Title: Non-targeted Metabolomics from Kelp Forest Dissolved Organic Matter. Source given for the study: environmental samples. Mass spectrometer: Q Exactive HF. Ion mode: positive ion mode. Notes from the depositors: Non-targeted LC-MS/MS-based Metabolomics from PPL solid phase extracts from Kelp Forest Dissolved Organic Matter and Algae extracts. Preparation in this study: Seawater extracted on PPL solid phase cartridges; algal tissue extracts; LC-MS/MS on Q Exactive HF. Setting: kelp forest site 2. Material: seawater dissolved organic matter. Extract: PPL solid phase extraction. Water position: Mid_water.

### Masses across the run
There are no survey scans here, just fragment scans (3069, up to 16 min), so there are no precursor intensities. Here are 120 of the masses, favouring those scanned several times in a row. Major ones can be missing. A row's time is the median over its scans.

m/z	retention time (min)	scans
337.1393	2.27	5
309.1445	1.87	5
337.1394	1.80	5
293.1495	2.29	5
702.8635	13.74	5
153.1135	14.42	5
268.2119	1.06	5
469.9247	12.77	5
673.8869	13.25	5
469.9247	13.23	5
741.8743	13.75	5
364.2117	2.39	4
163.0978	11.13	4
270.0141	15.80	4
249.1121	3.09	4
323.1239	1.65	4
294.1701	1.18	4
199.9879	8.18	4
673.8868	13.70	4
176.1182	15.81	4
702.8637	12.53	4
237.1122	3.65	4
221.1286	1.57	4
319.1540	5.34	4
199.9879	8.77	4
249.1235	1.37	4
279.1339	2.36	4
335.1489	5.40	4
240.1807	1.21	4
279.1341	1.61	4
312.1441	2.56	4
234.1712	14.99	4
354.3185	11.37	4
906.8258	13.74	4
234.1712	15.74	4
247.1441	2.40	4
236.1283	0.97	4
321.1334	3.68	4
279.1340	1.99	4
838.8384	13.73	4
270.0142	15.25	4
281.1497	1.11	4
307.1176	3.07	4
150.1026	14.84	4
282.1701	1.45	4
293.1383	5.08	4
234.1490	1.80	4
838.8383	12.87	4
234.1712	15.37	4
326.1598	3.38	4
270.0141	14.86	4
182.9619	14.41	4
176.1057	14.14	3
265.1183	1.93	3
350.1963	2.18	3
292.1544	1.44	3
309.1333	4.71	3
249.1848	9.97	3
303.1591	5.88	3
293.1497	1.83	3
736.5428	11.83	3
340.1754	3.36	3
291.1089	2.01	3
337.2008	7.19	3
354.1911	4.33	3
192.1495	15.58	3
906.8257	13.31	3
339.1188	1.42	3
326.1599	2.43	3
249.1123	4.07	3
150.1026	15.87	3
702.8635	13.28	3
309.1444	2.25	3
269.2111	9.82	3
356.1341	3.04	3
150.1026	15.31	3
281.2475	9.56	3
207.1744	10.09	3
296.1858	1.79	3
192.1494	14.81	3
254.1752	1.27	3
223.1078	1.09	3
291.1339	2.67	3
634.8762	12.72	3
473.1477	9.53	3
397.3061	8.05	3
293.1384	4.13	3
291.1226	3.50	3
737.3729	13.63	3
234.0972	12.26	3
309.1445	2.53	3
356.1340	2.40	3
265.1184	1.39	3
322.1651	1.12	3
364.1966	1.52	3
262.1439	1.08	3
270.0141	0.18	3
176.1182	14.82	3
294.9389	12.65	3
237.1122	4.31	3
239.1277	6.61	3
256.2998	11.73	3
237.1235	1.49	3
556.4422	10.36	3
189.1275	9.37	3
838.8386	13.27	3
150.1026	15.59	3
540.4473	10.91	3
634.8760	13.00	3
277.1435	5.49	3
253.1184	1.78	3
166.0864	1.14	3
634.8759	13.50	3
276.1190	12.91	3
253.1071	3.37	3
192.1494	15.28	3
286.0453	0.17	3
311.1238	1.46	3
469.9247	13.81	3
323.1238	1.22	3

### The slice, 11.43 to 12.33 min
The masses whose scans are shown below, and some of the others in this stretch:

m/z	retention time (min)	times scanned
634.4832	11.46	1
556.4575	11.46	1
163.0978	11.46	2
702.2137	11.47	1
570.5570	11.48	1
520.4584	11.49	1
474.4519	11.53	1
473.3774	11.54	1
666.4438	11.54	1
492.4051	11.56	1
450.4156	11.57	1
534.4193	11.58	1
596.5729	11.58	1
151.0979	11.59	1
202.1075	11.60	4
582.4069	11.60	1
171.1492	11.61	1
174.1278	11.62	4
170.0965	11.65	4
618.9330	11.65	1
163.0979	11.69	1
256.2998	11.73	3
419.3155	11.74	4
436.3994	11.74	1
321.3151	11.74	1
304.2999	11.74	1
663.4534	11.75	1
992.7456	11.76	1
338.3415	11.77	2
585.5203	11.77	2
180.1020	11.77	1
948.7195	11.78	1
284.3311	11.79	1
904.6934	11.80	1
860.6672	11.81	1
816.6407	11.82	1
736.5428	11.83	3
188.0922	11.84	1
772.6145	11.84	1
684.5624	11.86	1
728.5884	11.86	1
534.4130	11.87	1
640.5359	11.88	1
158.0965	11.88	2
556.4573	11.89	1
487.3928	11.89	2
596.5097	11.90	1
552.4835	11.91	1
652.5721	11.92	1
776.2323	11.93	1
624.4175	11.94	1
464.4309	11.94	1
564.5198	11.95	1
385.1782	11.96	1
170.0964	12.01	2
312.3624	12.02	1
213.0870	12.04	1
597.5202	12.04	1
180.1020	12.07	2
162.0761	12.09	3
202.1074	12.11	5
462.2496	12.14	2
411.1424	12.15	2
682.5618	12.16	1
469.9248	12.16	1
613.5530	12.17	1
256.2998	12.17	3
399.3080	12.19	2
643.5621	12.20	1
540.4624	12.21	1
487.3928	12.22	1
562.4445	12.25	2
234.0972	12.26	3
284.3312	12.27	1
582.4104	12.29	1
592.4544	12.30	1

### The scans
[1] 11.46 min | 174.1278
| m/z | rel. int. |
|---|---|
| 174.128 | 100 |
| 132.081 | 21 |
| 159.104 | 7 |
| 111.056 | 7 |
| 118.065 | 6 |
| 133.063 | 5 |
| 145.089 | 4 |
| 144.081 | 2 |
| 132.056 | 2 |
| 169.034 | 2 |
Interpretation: [M+H]+ of C12H15N, probably 2,2,4-Trimethyl-1,2-dihydroquinoline, CC1=CC(C)(C)Nc2ccccc21. Estimated probability 0.84. Likely class: Quinolines and derivatives.
Ranked candidates for C12H15N [M+H]+: 2,2,4-Trimethyl-1,2-dihydroquinoline, CC1=CC(C)(C)Nc2ccccc21: 0.84 | other: 0.16
Fragment ions: 118.065 C8H8N+ (loss of C4H8) | 132.081 C9H10N+ (loss of C3H6) | 144.081 C10H10N+ (loss of C2H6) | 145.089 C10H11N+• | 159.104 C11H13N+• | 174.128 C12H16N+ precursor

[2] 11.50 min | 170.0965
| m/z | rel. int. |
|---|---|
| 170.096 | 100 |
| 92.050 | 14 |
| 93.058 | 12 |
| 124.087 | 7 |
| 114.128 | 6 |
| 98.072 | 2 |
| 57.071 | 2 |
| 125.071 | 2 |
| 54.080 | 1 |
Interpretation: Ion formula C12H12N+; adduct and structure open. Estimated probability 0.98. Likely class: Benzene and substituted derivatives. A better scan would help confirm this.
Fragment ions: 92.050 C6H6N+ (loss of C6H6) | 93.058 C6H7N+• | 170.096 C12H12N+ precursor

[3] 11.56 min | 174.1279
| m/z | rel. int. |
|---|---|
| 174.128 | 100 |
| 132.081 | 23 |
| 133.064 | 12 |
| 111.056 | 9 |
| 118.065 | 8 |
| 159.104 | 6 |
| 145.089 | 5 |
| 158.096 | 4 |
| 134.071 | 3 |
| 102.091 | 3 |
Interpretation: [M+H]+ of C12H15N, probably 2,2,4-Trimethyl-1,2-dihydroquinoline, CC1=CC(C)(C)Nc2ccccc21. Estimated probability 0.83. Likely class: Quinolines and derivatives.
Ranked candidates for C12H15N [M+H]+: 2,2,4-Trimethyl-1,2-dihydroquinoline, CC1=CC(C)(C)Nc2ccccc21: 0.83 | other: 0.17
Fragment ions: 118.065 C8H8N+ (loss of C4H8) | 132.081 C9H10N+ (loss of C3H6) | 145.089 C10H11N+• | 158.096 C11H12N+ (loss of CH4) | 174.128 C12H16N+ precursor

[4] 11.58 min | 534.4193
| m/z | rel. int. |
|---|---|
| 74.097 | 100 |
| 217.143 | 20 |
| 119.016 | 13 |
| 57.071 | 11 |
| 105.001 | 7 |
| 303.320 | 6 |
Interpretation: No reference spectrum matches. Tentative formulas, best first: C29H60NO5S+ 0.13. Fragments with one fitting formula: 74.097 C4H12N+.

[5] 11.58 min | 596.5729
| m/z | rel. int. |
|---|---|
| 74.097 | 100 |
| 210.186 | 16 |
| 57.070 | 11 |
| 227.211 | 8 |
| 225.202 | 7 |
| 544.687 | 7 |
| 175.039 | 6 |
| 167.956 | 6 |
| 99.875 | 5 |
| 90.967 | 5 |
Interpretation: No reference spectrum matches. Tentative formulas, best first: C36H74N3O3+ 0.10. Fragments with one fitting formula: 74.097 C4H12N+, 57.070 C4H9+.

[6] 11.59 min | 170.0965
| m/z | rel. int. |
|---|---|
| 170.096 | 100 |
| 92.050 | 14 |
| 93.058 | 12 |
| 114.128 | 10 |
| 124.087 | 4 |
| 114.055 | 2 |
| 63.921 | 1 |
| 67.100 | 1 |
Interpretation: Ion formula C12H12N+; adduct and structure open. Estimated probability 0.98. Likely class: Benzene and substituted derivatives. A better scan would help confirm this.
Fragment ions: 92.050 C6H6N+ (loss of C6H6) | 93.058 C6H7N+• | 170.096 C12H12N+ precursor

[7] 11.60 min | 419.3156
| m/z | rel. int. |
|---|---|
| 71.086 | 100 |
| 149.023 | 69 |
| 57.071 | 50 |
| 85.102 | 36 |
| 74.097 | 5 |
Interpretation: C26H43O4+; most likely C26H42O4 as [M+H]+. No structure assigned. Estimated probability 0.98. Likely class: Benzene and substituted derivatives.
Fragment ions: 57.071 C4H9+ | 71.086 C5H11+ | 85.102 C6H13+ | 149.023 C8H5O3+

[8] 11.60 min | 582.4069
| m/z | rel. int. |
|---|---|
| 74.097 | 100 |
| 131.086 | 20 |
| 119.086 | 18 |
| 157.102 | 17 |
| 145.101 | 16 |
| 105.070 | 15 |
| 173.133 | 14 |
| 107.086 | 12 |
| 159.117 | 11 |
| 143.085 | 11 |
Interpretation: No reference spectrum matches. No confident formula. Fragments with one fitting formula: 173.133 C13H17+, 159.117 C12H15+, 157.102 C12H13+, 145.101 C11H13+, 131.086 C10H11+, 119.086 C9H11+, 107.086 C8H11+, 105.070 C8H9+, 74.097 C4H12N+.

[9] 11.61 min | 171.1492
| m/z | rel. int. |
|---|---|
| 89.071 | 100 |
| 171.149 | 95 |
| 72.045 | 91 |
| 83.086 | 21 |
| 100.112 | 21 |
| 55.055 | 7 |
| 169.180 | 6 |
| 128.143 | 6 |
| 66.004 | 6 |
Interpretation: C9H19N2O+; most likely C9H18N2O as [M+H]+. No structure assigned. Estimated probability 0.89.
Ranked candidates for C9H18N2O [M+H]+: 3-Cyclohexyl-1,1-dimethylurea, CN(C)C(=O)NC1CCCCC1: 0.14 | other: 0.86
Fragment ions: 55.055 C4H7+ | 72.045 C3H6NO+ (loss of C6H13N) | 83.086 C6H11+ (loss of C3H8N2O) | 89.071 C3H9N2O+ (loss of C6H10) | 100.112 C6H14N+ (loss of C3H5NO) | 128.143 C8H18N+ (loss of HNCO) | 171.149 C9H19N2O+ precursor

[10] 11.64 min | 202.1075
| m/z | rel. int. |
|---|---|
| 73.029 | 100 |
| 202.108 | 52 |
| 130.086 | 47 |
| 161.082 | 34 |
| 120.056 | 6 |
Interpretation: Ion formula C9H16NO4+; adduct and structure open. Estimated probability 0.97. Likely class: Carboxylic acids and derivatives. A better scan would help confirm this.
Fragment ions: 73.029 C3H5O2+ | 130.086 C6H12NO2+ (loss of C3H4O2) | 161.082 C7H13O4+ (loss of C2H3N) | 202.108 C9H16NO4+ precursor

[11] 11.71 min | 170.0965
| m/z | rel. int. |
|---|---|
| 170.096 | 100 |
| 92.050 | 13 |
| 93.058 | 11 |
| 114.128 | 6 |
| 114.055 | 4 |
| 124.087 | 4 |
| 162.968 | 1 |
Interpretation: Ion formula C12H12N+; adduct and structure open. Estimated probability 0.98. Likely class: Benzene and substituted derivatives. A better scan would help confirm this.
Fragment ions: 92.050 C6H6N+ (loss of C6H6) | 93.058 C6H7N+• | 170.096 C12H12N+ precursor

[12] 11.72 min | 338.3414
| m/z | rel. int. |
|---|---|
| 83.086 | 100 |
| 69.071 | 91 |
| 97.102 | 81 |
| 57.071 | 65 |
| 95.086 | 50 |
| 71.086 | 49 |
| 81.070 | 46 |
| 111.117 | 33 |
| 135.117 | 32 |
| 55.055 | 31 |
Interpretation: C22H44NO+; most likely C22H43NO as [M+H]+. No structure assigned. Estimated probability 0.94. Likely class: Fatty Acyls.
Fragment ions: 55.055 C4H7+ | 57.071 C4H9+ | 69.071 C5H9+ | 71.086 C5H11+ | 81.070 C6H9+ | 83.086 C6H11+ | 95.086 C7H11+ | 97.102 C7H13+ | 111.117 C8H15+ | 135.117 C10H15+

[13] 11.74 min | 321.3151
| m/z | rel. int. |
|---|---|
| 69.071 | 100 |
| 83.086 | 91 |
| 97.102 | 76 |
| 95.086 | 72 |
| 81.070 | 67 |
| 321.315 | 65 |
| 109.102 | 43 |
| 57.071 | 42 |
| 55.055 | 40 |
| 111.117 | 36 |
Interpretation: Elutes with scan 12, and together they fit one molecule, C22H43NO, as [M+H]+ there and [M+H-NH3]+ here. The ion is then C22H41O+.
Fragment ions: 55.055 C4H7+ | 57.071 C4H9+ | 69.071 C5H9+ | 81.070 C6H9+ | 83.086 C6H11+ | 95.086 C7H11+ | 97.102 C7H13+ | 109.102 C8H13+ | 111.117 C8H15+ | 321.315 C22H41O+ precursor

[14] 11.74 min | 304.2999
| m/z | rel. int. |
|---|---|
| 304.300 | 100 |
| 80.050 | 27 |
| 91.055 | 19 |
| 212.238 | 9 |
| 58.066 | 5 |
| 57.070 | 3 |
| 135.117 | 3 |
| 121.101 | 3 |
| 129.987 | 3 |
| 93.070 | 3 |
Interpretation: [M]+ of C21H38N; a weak lead is Benzododecinium, CCCCCCCCCCCC[N+](C)(C)Cc1ccccc1 or something close to it. Estimated probability 0.69.
Fragment ions: 57.070 C4H9+ | 58.066 C3H8N+ | 80.050 C5H6N+ | 91.055 C7H7+ | 93.070 C7H9+ | 121.101 C9H13+ | 135.117 C10H15+ | 212.238 C14H30N+ (loss of C7H8) | 304.300 C21H38N+ precursor

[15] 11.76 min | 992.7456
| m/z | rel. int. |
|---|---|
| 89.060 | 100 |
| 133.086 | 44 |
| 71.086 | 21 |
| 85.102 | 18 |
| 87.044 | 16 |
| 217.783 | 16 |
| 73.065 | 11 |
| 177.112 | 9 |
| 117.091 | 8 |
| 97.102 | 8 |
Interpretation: C50H106NO17+; most likely C50H102O17 as [M+NH4]+. No structure assigned. Estimated probability 0.89.
Ranked candidates for C50H102O17 [M+NH4]+: CCCCCCCCCCCCCCCCCCOCCOCCOCCOCCOCCOCCOCCOCCOCCOCCOCCOCCOCCOCCOCCOCCO: 0.52 | CC(C)CCCCCCCCCCCCCCCOCCOCCOCCOCCOCCOCCOCCOCCOCCOCCOCCOCCOCCOCCOCCOCCO: 0.04 | other: 0.44
Fragment ions: 71.086 C5H11+ | 73.065 C4H9O+ | 85.102 C6H13+ | 87.044 C4H7O2+ | 89.060 C4H9O2+ | 97.102 C7H13+ | 117.091 C6H13O2+ | 133.086 C6H13O3+ | 177.112 C8H17O4+

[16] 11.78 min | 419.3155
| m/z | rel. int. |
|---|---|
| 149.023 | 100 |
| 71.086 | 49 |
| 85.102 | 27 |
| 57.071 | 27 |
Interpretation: C26H43O4+; most likely C26H42O4 as [M+H]+. No structure assigned. Estimated probability 0.99. Likely class: Benzene and substituted derivatives.
Fragment ions: 57.071 C4H9+ | 71.086 C5H11+ | 85.102 C6H13+ | 149.023 C8H5O3+

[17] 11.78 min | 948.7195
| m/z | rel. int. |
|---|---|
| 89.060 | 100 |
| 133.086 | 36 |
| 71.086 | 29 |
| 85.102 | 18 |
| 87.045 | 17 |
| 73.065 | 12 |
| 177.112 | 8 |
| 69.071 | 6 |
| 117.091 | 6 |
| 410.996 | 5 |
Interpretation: C48H102NO16+; most likely C48H98O16 as [M+NH4]+. No structure assigned. Estimated probability 0.79. Likely class: Organooxygen compounds.
Ranked candidates for C48H98O16 [M+NH4]+: CCCCCCCCCCCCCCCCCCOCCOCCOCCOCCOCCOCCOCCOCCOCCOCCOCCOCCOCCOCCOCCO: 0.48 | other: 0.52
Fragment ions: 69.071 C5H9+ | 71.086 C5H11+ | 73.065 C4H9O+ | 85.102 C6H13+ | 87.045 C4H7O2+ | 89.060 C4H9O2+ | 117.091 C6H13O2+ | 133.086 C6H13O3+ | 177.112 C8H17O4+

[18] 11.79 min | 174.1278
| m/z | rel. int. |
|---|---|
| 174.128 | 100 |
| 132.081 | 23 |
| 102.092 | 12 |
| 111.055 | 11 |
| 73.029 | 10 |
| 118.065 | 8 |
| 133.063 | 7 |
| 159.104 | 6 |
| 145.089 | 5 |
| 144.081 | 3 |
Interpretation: Ion formula C12H16N+; adduct and structure open. Estimated probability 1.00.
Ranked candidates for C12H15N [M+H]+: 2,2,4-Trimethyl-1,2-dihydroquinoline, CC1=CC(C)(C)Nc2ccccc21: 0.36 | other: 0.64
Fragment ions: 118.065 C8H8N+ (loss of C4H8) | 132.081 C9H10N+ (loss of C3H6) | 144.081 C10H10N+ (loss of C2H6) | 145.089 C10H11N+• | 159.104 C11H13N+• | 174.128 C12H16N+ precursor

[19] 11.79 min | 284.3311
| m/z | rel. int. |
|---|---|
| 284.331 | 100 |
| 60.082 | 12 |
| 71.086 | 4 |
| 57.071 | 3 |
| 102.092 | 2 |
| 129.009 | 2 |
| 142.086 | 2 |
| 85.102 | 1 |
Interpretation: C19H42N+; most likely C19H42N as [M]+. No structure assigned. Estimated probability 0.98. Likely class: Organonitrogen compounds.
Ranked candidates for C19H42N [M]+: cetrimonium, CCCCCCCCCCCCCCCC[N+](C)(C)C: 0.12 | other: 0.88
Fragment ions: 57.071 C4H9+ | 60.082 C3H10N+ | 71.086 C5H11+ | 85.102 C6H13+ | 284.331 C19H42N+ precursor

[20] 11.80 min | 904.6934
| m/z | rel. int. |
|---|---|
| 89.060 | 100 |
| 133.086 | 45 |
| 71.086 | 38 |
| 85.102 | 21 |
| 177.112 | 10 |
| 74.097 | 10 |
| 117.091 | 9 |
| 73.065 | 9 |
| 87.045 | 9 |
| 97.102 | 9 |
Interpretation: C46H98NO15+; most likely C46H94O15 as [M+NH4]+. No structure assigned. Estimated probability 0.92. Likely class: Organooxygen compounds.
Ranked candidates for C46H94O15 [M+NH4]+: CCCCCCCCCCCCCCCCCCOCCOCCOCCOCCOCCOCCOCCOCCOCCOCCOCCOCCOCCOCCO: 0.49 | other: 0.51
Fragment ions: 71.086 C5H11+ | 73.065 C4H9O+ | 85.102 C6H13+ | 87.045 C4H7O2+ | 89.060 C4H9O2+ | 97.102 C7H13+ | 117.091 C6H13O2+ | 133.086 C6H13O3+ | 177.112 C8H17O4+

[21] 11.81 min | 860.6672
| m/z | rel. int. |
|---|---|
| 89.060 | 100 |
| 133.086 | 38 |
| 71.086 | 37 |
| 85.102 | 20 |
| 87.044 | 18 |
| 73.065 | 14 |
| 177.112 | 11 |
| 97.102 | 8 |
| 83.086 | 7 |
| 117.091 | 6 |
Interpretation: [M+NH4]+ of C44H90O14; a weak lead is CCCCCCCCCCCCCCCCCCOCCOCCOCCOCCOCCOCCOCCOCCOCCOCCOCCOCCOCCO or something close to it. Estimated probability 0.57. Likely class: Organooxygen compounds.
Fragment ions: 71.086 C5H11+ | 73.065 C4H9O+ | 83.086 C6H11+ | 85.102 C6H13+ | 87.044 C4H7O2+ | 89.060 C4H9O2+ | 97.102 C7H13+ | 117.091 C6H13O2+ | 133.086 C6H13O3+ | 177.112 C8H17O4+

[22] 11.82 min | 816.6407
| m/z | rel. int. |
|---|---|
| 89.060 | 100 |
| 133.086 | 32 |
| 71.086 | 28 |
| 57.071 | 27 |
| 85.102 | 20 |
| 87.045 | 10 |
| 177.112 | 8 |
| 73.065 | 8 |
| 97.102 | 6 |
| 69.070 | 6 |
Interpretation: C42H90NO13+; most likely C42H86O13 as [M+NH4]+. No structure assigned. Estimated probability 0.98. Likely class: Organooxygen compounds.
Ranked candidates for C42H86O13 [M+NH4]+: CCCCCCCCCCCCCCCCCCOCCOCCOCCOCCOCCOCCOCCOCCOCCOCCOCCOCCO: 0.49 | other: 0.51
Fragment ions: 57.071 C4H9+ | 69.070 C5H9+ | 71.086 C5H11+ | 73.065 C4H9O+ | 85.102 C6H13+ | 87.045 C4H7O2+ | 89.060 C4H9O2+ | 97.102 C7H13+ | 133.086 C6H13O3+

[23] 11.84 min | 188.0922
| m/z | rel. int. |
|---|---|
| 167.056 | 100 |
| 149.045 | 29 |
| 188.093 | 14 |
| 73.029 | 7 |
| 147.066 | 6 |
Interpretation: Reads as siloxane background ion. Estimated probability 0.95.

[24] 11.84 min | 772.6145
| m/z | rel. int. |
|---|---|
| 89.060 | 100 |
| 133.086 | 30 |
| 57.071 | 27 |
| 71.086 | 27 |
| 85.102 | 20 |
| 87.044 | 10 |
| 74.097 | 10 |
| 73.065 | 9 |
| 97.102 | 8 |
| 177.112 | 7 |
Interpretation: [M+NH4]+ of C40H82O12; a weak lead is CCCCCCCCCCCCCCCCCCOCCOCCOCCOCCOCCOCCOCCOCCOCCOCCOCCO or something close to it. Estimated probability 0.59. Likely class: Organooxygen compounds.
Fragment ions: 57.071 C4H9+ | 71.086 C5H11+ | 73.065 C4H9O+ | 85.102 C6H13+ | 87.044 C4H7O2+ | 89.060 C4H9O2+ | 97.102 C7H13+ | 133.086 C6H13O3+ | 177.112 C8H17O4+

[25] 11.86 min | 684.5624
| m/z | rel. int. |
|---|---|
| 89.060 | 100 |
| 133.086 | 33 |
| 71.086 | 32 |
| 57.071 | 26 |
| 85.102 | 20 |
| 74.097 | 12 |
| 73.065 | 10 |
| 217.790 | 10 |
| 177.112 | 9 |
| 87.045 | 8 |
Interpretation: [M+NH4]+ of C36H74O10; a weak lead is CCCCCCCCCCCCCCCCCCOCCOCCOCCOCCOCCOCCOCCOCCOCCO or something close to it. Estimated probability 0.54. Likely class: Organooxygen compounds.
Fragment ions: 57.071 C4H9+ | 71.086 C5H11+ | 73.065 C4H9O+ | 85.102 C6H13+ | 87.045 C4H7O2+

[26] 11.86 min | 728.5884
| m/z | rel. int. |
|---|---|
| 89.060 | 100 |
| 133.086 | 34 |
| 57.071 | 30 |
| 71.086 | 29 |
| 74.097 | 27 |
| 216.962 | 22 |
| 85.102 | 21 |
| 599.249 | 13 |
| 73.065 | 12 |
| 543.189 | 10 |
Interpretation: Ion formula C38H82NO11+; adduct and structure open. Estimated probability 0.94. Likely class: Organooxygen compounds.
Fragment ions: 57.071 C4H9+ | 71.086 C5H11+ | 73.065 C4H9O+ | 85.102 C6H13+

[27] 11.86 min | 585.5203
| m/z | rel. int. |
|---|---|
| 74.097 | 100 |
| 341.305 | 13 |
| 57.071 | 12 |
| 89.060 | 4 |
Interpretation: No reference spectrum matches. Tentative formulas, best first: C34H69N2O5+ 0.60. Under C34H69N2O5+: peaks explained: 74.097 C4H12N+, 57.071 C4H9+.

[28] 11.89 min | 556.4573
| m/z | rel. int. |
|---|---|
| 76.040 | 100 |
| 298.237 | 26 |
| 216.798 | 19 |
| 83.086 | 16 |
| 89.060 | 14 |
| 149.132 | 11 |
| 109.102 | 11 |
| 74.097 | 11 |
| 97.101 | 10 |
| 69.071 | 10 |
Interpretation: C32H62NO6+; most likely C32H61NO6 as [M+H]+. No structure assigned. Estimated probability 0.93. Likely class: Carboxylic acids and derivatives.
Ranked candidates for C32H61NO6 [M+H]+: CC(C)CCCCCCCCCC(O)CC(=O)OC(CCCCCCCCCC(C)C)CC(=O)NCC(=O)O (in silico): 0.14 | other: 0.86
Fragment ions: 69.071 C5H9+ | 74.097 C4H12N+ | 76.040 C2H6NO2+ | 83.086 C6H11+ | 97.101 C7H13+ | 109.102 C8H13+

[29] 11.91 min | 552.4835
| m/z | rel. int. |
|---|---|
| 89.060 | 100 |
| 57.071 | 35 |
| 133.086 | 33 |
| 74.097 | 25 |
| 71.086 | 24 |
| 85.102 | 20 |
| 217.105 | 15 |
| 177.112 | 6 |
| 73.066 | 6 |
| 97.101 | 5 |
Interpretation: Ion formula C30H66NO7+; adduct and structure open. Estimated probability 0.99. Likely class: Organooxygen compounds.
Fragment ions: 57.071 C4H9+ | 71.086 C5H11+ | 73.066 C4H9O+ | 85.102 C6H13+ | 97.101 C7H13+

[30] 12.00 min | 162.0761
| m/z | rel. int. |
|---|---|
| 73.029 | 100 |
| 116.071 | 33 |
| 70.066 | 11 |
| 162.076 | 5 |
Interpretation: Ion formula C6H12NO4+; adduct and structure open. Estimated probability 0.99.
Fragment ions: 70.066 C4H8N+ (loss of C2H4O4) | 73.029 C3H5O2+ (loss of C3H7NO2) | 116.071 C5H10NO2+ (loss of CH2O2) | 162.076 C6H12NO4+ precursor

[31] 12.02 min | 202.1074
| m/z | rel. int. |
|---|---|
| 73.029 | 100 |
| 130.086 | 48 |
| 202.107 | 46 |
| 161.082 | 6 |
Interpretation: Ion formula C9H16NO4+; adduct and structure open. Estimated probability 0.99. Likely class: Carboxylic acids and derivatives.
Fragment ions: 73.029 C3H5O2+ | 130.086 C6H12NO2+ (loss of C3H4O2) | 161.082 C7H13O4+ (loss of C2H3N) | 202.107 C9H16NO4+ precursor

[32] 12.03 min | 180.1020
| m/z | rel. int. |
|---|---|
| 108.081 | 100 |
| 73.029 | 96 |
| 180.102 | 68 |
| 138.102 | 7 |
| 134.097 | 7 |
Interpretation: Ion formula C10H14NO2+; adduct and structure open. Estimated probability 1.00.
Fragment ions: 73.029 C3H5O2+ | 108.081 C7H10N+ (loss of C3H4O2) | 134.097 C9H12N+ (loss of CH2O2) | 180.102 C10H14NO2+ precursor

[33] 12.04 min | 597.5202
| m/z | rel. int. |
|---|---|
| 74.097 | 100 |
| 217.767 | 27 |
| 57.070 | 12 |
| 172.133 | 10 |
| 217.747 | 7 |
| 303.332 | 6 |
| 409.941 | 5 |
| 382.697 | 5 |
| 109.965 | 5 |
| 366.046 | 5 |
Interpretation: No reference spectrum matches. Tentative formulas, best first: C35H69N2O5+ 0.36. Fragments with one fitting formula: 74.097 C4H12N+, 57.070 C4H9+.

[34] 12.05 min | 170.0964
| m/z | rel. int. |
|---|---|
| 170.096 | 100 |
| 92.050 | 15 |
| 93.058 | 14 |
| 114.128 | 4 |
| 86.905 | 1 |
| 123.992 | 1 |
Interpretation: Ion formula C12H12N+; adduct and structure open. Estimated probability 1.00. Likely class: Benzene and substituted derivatives.
Fragment ions: 92.050 C6H6N+ (loss of C6H6) | 93.058 C6H7N+• | 170.096 C12H12N+ precursor

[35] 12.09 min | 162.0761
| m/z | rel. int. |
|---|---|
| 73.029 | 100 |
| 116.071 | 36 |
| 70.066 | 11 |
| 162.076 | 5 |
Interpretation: Ion formula C6H12NO4+; adduct and structure open. Estimated probability 0.99.
Fragment ions: 70.066 C4H8N+ (loss of C2H4O4) | 73.029 C3H5O2+ (loss of C3H7NO2) | 116.071 C5H10NO2+ (loss of CH2O2) | 162.076 C6H12NO4+ precursor

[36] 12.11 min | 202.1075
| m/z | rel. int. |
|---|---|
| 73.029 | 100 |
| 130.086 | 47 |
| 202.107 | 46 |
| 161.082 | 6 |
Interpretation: Ion formula C9H16NO4+; adduct and structure open. Estimated probability 0.99. Likely class: Carboxylic acids and derivatives.
Fragment ions: 73.029 C3H5O2+ | 130.086 C6H12NO2+ (loss of C3H4O2) | 161.082 C7H13O4+ (loss of C2H3N) | 202.107 C9H16NO4+ precursor

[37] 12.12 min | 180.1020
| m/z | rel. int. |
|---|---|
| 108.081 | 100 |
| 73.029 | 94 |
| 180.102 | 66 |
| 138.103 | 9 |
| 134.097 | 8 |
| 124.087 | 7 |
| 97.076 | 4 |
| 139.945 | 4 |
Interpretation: Ion formula C10H14NO2+; adduct and structure open. Estimated probability 1.00.
Fragment ions: 73.029 C3H5O2+ | 108.081 C7H10N+ (loss of C3H4O2) | 134.097 C9H12N+ (loss of CH2O2) | 180.102 C10H14NO2+ precursor

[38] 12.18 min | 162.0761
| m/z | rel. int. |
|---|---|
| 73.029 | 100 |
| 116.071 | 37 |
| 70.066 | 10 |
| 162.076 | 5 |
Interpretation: Ion formula C6H12NO4+; adduct and structure open. Estimated probability 0.99.
Fragment ions: 70.066 C4H8N+ (loss of C2H4O4) | 73.029 C3H5O2+ (loss of C3H7NO2) | 116.071 C5H10NO2+ (loss of CH2O2) | 162.076 C6H12NO4+ precursor

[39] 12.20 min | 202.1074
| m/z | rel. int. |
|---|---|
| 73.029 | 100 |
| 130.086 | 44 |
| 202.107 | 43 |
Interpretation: Ion formula C9H16NO4+; adduct and structure open. Estimated probability 0.99. Likely class: Carboxylic acids and derivatives.
Fragment ions: 73.029 C3H5O2+ | 130.086 C6H12NO2+ (loss of C3H4O2) | 202.107 C9H16NO4+ precursor

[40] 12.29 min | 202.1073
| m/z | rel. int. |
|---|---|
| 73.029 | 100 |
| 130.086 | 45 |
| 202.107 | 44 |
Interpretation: Ion formula C9H16NO4+; adduct and structure open. Estimated probability 0.99. Likely class: Carboxylic acids and derivatives.
Fragment ions: 73.029 C3H5O2+ | 130.086 C6H12NO2+ (loss of C3H4O2) | 202.107 C9H16NO4+ precursor

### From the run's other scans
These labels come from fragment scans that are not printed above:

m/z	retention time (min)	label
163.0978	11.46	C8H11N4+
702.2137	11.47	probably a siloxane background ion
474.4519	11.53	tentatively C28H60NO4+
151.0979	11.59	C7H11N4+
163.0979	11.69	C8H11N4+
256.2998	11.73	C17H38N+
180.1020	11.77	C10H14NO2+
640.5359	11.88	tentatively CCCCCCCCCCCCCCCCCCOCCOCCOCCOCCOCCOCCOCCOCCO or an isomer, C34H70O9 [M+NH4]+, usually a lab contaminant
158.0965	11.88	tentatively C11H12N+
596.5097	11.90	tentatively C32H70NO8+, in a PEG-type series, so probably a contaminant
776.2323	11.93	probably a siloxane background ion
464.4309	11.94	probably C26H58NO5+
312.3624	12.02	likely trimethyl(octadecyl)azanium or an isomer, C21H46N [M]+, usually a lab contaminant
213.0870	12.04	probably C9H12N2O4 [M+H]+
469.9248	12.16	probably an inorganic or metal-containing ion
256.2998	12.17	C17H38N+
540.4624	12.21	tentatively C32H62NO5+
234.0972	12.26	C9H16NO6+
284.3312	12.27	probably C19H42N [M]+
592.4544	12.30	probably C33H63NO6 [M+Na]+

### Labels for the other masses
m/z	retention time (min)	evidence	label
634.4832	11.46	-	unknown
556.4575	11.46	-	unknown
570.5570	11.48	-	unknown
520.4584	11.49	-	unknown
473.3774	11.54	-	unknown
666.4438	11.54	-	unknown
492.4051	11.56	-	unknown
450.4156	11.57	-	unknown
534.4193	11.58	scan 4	unknown
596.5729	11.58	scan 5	unknown
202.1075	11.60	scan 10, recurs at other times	probably C9H16NO4+ (perhaps background, or a peak's tail)
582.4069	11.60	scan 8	unknown
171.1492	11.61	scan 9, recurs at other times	probably C9H18N2O [M+H]+ (perhaps background, or a peak's tail)
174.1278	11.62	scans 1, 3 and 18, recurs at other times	likely 2,2,4-Trimethyl-1,2-dihydroquinoline, C12H15N [M+H]+, usually a lab contaminant (perhaps background, or a peak's tail)
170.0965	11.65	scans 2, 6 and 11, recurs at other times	probably C12H12N+ (perhaps background, or a peak's tail)
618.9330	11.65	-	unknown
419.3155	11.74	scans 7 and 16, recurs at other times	probably C26H42O4 [M+H]+ (perhaps background, or a peak's tail)
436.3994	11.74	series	likely an ethoxylated polymer, in a series 44.026 Da apart in neutral mass
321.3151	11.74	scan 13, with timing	probably [M+H-NH3]+ of the molecule that gives 338.3415 (C22H43NO)
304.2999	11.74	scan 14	tentatively Benzododecinium or an isomer, C21H38N [M]+, usually a lab contaminant
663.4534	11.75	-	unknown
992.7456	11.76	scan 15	probably C50H102O17 [M+NH4]+, in a PEG-type series, so probably a contaminant
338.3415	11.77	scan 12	probably C22H43NO [M+H]+
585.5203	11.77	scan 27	unknown
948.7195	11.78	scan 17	probably C48H98O16 [M+NH4]+, in a PEG-type series, so probably a contaminant
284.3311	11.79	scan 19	probably C19H42N [M]+
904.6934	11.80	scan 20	probably C46H94O15 [M+NH4]+, in a PEG-type series, so probably a contaminant
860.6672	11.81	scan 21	tentatively CCCCCCCCCCCCCCCCCCOCCOCCOCCOCCOCCOCCOCCOCCOCCOCCOCCOCCOCCO or an isomer, C44H90O14 [M+NH4]+, usually a lab contaminant
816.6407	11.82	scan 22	probably C42H86O13 [M+NH4]+, in a PEG-type series, so probably a contaminant
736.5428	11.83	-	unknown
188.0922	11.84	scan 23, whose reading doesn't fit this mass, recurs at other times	unknown (perhaps background, or a peak's tail)
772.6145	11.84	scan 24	tentatively CCCCCCCCCCCCCCCCCCOCCOCCOCCOCCOCCOCCOCCOCCOCCOCCOCCO or an isomer, C40H82O12 [M+NH4]+, usually a lab contaminant
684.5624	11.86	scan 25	tentatively CCCCCCCCCCCCCCCCCCOCCOCCOCCOCCOCCOCCOCCOCCOCCO or an isomer, C36H74O10 [M+NH4]+, usually a lab contaminant
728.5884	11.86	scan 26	C38H82NO11+, in a PEG-type series, so probably a contaminant
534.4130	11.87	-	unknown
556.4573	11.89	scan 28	probably C32H61NO6 [M+H]+
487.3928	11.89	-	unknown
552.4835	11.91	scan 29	C30H66NO7+, in a PEG-type series, so probably a contaminant
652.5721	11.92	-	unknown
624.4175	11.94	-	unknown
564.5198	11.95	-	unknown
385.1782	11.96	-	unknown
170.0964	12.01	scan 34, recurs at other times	C12H12N+ (perhaps background, or a peak's tail)
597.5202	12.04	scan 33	unknown
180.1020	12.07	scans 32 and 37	C10H14NO2+
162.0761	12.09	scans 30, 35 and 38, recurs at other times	C6H12NO4+ (perhaps background, or a peak's tail)
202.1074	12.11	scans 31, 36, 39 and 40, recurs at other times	C9H16NO4+ (perhaps background, or a peak's tail)
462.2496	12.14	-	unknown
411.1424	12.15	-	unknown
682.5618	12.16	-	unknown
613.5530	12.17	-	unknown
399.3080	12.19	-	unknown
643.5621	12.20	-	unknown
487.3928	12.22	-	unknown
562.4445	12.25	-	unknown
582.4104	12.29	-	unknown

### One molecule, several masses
- At 11.77 min, 2 masses probably come from one molecule, C22H43NO: 338.3415 [M+H]+ and 321.3151 [M+H-NH3]+.